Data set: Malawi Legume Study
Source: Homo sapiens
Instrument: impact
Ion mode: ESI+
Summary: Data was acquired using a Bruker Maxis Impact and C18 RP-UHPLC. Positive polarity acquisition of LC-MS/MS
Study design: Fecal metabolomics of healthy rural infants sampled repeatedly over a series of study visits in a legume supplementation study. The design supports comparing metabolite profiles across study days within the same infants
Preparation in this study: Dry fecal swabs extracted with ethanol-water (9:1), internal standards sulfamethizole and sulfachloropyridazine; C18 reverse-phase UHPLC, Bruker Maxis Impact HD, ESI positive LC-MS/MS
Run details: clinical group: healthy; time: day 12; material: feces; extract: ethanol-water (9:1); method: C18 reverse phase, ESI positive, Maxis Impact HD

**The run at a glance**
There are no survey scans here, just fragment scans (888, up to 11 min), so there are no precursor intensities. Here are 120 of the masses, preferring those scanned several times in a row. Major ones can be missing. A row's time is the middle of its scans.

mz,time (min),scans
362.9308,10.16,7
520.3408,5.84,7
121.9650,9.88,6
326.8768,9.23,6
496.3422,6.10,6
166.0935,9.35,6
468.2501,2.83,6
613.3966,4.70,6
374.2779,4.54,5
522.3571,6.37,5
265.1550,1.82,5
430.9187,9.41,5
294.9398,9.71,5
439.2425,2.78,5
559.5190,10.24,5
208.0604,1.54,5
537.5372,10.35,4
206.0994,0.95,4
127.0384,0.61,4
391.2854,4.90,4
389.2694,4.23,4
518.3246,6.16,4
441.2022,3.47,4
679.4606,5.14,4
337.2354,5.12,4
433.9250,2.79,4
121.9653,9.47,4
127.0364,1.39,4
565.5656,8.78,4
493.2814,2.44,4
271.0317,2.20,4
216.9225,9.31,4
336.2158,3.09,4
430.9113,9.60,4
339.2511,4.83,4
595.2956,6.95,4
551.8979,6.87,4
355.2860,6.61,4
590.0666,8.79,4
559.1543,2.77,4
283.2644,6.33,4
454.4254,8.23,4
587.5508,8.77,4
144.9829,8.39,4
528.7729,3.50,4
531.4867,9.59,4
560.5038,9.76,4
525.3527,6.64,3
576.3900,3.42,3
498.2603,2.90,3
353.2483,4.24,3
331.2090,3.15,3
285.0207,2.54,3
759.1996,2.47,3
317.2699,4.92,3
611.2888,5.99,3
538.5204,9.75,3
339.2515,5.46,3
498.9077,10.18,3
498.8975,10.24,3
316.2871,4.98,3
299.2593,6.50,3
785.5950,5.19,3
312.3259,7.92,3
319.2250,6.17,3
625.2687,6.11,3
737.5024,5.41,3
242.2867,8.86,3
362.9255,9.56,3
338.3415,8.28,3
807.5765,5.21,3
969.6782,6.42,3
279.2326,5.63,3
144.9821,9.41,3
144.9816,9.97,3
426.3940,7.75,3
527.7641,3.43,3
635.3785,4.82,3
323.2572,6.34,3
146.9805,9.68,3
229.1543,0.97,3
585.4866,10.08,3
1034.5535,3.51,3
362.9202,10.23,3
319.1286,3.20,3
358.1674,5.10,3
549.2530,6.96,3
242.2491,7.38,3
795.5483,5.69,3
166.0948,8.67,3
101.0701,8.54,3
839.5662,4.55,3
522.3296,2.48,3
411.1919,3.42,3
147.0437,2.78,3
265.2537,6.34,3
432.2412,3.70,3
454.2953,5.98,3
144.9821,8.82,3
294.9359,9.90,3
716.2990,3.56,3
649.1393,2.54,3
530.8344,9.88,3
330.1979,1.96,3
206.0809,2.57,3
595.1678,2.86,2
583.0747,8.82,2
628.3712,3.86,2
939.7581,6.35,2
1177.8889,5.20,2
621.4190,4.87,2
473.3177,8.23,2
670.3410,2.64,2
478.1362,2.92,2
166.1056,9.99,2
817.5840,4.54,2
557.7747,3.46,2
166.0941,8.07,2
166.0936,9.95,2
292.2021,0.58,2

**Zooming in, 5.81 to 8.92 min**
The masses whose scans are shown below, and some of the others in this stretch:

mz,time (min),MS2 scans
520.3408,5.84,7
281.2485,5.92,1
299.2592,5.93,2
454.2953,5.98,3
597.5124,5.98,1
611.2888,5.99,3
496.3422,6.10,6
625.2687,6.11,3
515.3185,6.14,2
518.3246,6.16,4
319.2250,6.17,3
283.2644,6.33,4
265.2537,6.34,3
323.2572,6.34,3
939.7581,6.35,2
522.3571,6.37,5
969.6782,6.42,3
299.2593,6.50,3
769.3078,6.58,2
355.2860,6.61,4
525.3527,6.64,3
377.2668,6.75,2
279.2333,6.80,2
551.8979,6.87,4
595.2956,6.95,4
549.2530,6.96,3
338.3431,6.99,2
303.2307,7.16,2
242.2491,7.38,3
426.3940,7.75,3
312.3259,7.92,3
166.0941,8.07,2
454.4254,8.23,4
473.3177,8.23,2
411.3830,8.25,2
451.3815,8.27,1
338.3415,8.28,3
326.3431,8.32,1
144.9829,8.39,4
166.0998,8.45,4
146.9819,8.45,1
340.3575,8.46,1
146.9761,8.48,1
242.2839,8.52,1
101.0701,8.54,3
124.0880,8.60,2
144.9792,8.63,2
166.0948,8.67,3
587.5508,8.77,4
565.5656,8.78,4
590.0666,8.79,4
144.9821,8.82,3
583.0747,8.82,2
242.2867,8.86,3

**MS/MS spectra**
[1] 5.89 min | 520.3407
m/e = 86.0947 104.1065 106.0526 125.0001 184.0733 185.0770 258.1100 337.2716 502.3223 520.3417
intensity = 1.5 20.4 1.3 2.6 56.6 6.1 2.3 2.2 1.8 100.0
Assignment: [M+H]+ of LPC 18:2, C26H50NO7P (rule-based lipid annotation).
Peak formulas, by exact mass:
  520.3417 C26H51NO7P+ (precursor)
  258.1100 C8H21NO6P+
  184.0733 C5H15NO4P+
  125.0001 C2H6O4P+
  104.1065 C5H14NO+

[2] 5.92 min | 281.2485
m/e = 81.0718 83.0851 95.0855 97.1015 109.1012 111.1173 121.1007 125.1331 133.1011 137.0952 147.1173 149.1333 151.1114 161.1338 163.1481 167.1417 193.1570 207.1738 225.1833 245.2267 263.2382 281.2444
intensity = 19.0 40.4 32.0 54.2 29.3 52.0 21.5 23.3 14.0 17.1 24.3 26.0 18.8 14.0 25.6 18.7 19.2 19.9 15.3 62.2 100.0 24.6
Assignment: Composition C18H33O2+; not identified further.
Peak formulas, by exact mass:
  281.2444 C18H33O2+ (precursor)
  263.2382 C18H31O+
  245.2267 C18H29+
  225.1833 C14H25O2+
  207.1738 C14H23O+
  163.1481 C12H19+
  151.1114 C10H15O+
  149.1333 C11H17+
  147.1173 C11H15+
  137.0952 C9H13O+
  133.1011 C10H13+
  125.1331 C9H17+
  121.1007 C9H13+
  111.1173 C8H15+
  109.1012 C8H13+
  97.1015 C7H13+
  95.0855 C7H11+
  83.0851 C6H11+

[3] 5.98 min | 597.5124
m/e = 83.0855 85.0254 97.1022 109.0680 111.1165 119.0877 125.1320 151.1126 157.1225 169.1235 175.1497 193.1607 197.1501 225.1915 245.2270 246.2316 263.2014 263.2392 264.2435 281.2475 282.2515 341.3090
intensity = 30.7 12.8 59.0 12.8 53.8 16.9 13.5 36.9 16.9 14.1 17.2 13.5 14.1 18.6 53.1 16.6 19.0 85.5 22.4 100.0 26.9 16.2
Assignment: Composition C36H69O6+; not identified further. Likely class: Fatty Acyls.
Peak formulas, by exact mass:
  281.2475 C18H33O2+
  263.2392 C18H31O+
  263.2014 C17H27O2+
  245.2270 C18H29+
  169.1235 C10H17O2+
  157.1225 C9H17O2+
  151.1126 C10H15O+
  125.1320 C9H17+
  111.1165 C8H15+
  97.1022 C7H13+
  83.0855 C6H11+

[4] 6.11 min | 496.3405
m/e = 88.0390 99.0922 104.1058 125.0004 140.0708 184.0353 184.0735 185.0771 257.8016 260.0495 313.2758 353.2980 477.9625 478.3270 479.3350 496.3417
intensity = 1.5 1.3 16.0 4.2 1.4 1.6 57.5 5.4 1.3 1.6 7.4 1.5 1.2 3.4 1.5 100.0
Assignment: Level 3: LPC 16:0 | C24H50NO7P | [M+H]+.
Peak formulas, by exact mass:
  496.3417 C24H51NO7P+ (precursor)
  478.3270 C24H49NO6P+
  313.2758 C19H37O3+
  184.0735 C5H15NO4P+
  125.0004 C2H6O4P+
  104.1058 C5H14NO+

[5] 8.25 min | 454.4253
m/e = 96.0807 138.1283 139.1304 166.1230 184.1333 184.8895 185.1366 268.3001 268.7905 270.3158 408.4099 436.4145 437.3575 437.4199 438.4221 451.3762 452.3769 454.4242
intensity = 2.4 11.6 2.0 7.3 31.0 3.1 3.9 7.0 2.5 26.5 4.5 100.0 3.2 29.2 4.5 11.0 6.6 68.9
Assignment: [M+H]+ of C28H55NO3; a weak lead is 10-(octadecylamino)-10-oxodecanoic acid, CCCCCCCCCCCCCCCCCCNC(=O)CCCCCCCCC(=O)O or something close to it. Likely class: Fatty Acyls.
Peak formulas, by exact mass:
  454.4242 C28H56NO3+ (precursor)
  436.4145 C28H54NO2+
  270.3158 C18H40N+
  268.3001 C18H38N+
  184.1333 C10H18NO2+
  166.1230 C10H16NO+
  138.1283 C9H16N+

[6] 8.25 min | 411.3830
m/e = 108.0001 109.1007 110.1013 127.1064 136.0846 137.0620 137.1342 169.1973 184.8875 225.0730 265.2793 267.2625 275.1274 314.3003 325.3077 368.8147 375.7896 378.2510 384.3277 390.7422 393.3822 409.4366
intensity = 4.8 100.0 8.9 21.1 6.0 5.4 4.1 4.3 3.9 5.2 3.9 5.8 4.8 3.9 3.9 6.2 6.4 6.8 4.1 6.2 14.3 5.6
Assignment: Composition C26H51O3+; not identified further. A better scan would help confirm this.
Peak formulas, by exact mass:
  109.1007 C8H13+
Candidates for C26H50O3 [M+H]+, with the chance of each:
  4-(oxolan-2-yl)butan-2-yl octadecanoate, CCCCCCCCCCCCCCCCCC(=O)OC(C)CCC1CCCO1, p=16%
  other, p=84%

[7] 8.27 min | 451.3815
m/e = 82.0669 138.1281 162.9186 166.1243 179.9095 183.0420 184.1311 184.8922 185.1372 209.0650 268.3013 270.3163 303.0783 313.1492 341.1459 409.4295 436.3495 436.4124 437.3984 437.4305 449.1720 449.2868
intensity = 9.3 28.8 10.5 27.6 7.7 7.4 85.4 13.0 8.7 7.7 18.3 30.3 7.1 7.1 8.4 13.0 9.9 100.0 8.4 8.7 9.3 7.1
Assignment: By mass alone: 138.1281 C9H16N+.

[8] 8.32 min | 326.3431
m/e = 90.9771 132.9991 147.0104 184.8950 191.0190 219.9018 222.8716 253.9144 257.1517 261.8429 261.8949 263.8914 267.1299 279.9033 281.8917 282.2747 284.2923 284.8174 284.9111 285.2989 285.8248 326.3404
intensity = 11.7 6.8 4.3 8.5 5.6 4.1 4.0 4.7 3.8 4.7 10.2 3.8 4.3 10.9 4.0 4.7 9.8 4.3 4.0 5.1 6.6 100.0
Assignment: Ion formula probably C21H44NO+. A better scan would help confirm this.

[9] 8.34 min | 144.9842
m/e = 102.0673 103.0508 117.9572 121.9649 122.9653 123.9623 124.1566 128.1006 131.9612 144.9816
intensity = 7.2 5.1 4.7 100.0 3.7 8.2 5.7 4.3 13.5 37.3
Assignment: Likely inorganic or metal-containing ion.

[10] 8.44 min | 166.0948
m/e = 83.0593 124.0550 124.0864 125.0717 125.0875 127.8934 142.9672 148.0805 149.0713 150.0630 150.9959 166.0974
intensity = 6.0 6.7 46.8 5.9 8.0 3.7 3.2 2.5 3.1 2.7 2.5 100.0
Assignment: Tentative formulas, best first: C6H13N3NaO+, score 0.24.

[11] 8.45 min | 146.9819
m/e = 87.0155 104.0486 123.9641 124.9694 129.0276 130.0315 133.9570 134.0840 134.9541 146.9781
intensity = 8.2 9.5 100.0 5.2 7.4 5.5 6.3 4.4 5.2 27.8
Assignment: Likely inorganic or metal-containing ion.

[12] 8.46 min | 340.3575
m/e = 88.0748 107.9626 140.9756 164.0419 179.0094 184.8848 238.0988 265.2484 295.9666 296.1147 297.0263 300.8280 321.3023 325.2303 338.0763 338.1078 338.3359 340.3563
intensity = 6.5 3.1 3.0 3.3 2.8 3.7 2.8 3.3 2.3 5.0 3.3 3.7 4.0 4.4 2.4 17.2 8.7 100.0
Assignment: Ion formula probably C22H46NO+. A better scan would help confirm this.

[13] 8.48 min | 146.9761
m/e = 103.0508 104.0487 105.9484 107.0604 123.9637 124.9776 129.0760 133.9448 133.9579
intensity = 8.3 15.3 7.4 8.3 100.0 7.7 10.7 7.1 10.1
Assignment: Likely inorganic or metal-containing ion.

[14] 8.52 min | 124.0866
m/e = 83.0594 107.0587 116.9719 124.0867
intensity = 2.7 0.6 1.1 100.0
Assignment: Composition C6H10N3+; not identified further. A better scan would help confirm this.
Peak formulas, by exact mass:
  124.0867 C6H10N3+ (precursor)
  83.0594 C4H7N2+

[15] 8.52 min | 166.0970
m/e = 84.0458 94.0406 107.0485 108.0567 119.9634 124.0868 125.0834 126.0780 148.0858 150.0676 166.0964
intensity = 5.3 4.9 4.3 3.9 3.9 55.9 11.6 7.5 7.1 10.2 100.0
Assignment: Ion formula probably C8H12N3O+.
Peak formulas, by exact mass:
  166.0964 C8H12N3O+ (precursor)
  150.0676 C7H8N3O+
  148.0858 C8H10N3+
  124.0868 C6H10N3+
  107.0485 C7H7O+
  94.0406 C4H4N3+

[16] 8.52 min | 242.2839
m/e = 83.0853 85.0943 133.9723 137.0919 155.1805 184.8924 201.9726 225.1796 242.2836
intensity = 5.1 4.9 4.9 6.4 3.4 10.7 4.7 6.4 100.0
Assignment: Ion formula probably C16H36N+.

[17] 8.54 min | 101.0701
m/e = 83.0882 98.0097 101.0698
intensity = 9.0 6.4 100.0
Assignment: Ion formula probably C4H9N2O+. A better scan would help confirm this.

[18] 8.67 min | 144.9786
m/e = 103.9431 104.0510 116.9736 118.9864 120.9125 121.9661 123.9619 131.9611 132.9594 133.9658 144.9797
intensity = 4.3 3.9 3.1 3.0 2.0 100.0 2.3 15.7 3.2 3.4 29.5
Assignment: Likely inorganic or metal-containing ion.

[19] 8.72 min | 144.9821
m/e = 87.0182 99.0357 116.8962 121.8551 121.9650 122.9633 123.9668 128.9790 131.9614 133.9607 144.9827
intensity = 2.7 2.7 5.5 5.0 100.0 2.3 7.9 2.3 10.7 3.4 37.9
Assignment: Likely inorganic or metal-containing ion.

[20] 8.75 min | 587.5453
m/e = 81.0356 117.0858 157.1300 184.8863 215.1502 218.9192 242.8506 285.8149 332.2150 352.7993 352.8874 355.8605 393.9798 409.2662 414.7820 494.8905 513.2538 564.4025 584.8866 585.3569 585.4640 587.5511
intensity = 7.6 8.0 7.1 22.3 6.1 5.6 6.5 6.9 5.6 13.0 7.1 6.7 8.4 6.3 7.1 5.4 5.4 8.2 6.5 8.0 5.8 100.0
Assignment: Ion formula probably C36H72N2NaO2+. This ion alone may not settle the call.

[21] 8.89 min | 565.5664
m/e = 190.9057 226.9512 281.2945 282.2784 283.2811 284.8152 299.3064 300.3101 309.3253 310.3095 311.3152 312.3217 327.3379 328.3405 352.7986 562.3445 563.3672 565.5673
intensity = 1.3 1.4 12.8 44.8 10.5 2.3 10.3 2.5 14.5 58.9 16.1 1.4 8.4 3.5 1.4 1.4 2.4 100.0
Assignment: [M+H]+ of C36H72N2O2; probably N-[2-(hexadecanoylamino)ethyl]octadecanamide, CCCCCCCCCCCCCCCCCC(=O)NCCNC(=O)CCCCCCCCCCCCCCC or a near isomer.
Peak formulas, by exact mass:
  565.5673 C36H73N2O2+ (precursor)
  327.3379 C20H43N2O+
  310.3095 C20H40NO+
  309.3253 C20H41N2+
  299.3064 C18H39N2O+
  282.2784 C18H36NO+
  281.2945 C18H37N2+

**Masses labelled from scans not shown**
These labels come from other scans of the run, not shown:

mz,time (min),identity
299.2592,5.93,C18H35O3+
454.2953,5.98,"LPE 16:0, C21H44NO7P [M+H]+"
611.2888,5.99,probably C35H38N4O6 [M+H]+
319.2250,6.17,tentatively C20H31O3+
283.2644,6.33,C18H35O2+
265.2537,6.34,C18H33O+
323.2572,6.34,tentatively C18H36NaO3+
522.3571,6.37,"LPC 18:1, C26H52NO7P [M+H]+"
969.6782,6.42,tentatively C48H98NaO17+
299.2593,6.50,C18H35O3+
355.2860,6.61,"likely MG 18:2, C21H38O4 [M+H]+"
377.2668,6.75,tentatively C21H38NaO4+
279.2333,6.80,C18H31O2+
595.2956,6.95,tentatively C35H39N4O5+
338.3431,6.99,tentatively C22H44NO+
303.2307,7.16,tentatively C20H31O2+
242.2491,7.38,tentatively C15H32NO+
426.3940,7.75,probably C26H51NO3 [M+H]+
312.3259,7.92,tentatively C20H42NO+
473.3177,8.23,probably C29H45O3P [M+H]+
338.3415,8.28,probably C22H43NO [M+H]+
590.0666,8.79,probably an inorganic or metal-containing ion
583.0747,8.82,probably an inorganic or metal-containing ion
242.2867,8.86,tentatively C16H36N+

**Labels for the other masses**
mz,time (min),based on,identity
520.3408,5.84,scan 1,"LPC 18:2, C26H50NO7P [M+H]+"
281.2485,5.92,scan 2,C18H33O2+
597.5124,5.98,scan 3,C36H69O6+
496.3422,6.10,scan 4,"LPC 16:0, C24H50NO7P [M+H]+"
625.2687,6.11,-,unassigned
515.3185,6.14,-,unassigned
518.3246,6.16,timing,probably [M+Na]+ of the molecule that gives 496.3422 (LPC 16:0)
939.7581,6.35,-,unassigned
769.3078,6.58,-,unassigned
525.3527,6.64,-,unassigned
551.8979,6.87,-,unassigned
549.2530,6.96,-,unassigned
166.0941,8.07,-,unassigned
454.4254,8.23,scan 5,"tentatively 10-(octadecylamino)-10-oxodecanoic acid or an isomer, C28H55NO3 [M+H]+, usually a lab contaminant"
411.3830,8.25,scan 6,probably C26H51O3+
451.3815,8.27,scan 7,unassigned
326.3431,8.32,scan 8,tentatively C21H44NO+
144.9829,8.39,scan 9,probably an inorganic or metal-containing ion
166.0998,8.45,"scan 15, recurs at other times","tentatively C8H12N3O+ (perhaps background, or a peak's tail)"
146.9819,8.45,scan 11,probably an inorganic or metal-containing ion
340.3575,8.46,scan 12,tentatively C22H46NO+
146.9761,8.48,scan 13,probably an inorganic or metal-containing ion
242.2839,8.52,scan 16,tentatively C16H36N+
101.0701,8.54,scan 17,tentatively C4H9N2O+
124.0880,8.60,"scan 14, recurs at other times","probably C6H10N3+ (perhaps background, or a peak's tail)"
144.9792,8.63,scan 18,probably an inorganic or metal-containing ion
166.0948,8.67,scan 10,unassigned
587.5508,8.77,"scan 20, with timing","probably [M+Na]+ of the molecule that gives 565.5656 (likely N-[2-(hexadecanoylamino)ethyl]octadecanamide or an isomer), usually a lab contaminant"
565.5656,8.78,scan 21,"likely N-[2-(hexadecanoylamino)ethyl]octadecanamide or an isomer, C36H72N2O2 [M+H]+, usually a lab contaminant"
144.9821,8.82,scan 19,probably an inorganic or metal-containing ion

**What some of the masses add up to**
- At 6.10 min, 2 masses probably come from one molecule, LPC 16:0 (C24H50NO7P): 496.3422 [M+H]+ and 518.3246 [M+Na]+.
- At 8.78 min, 2 masses probably come from one molecule, likely N-[2-(hexadecanoylamino)ethyl]octadecanamide or an isomer (C36H72N2O2), usually a lab contaminant: 565.5656 [M+H]+ and 587.5508 [M+Na]+.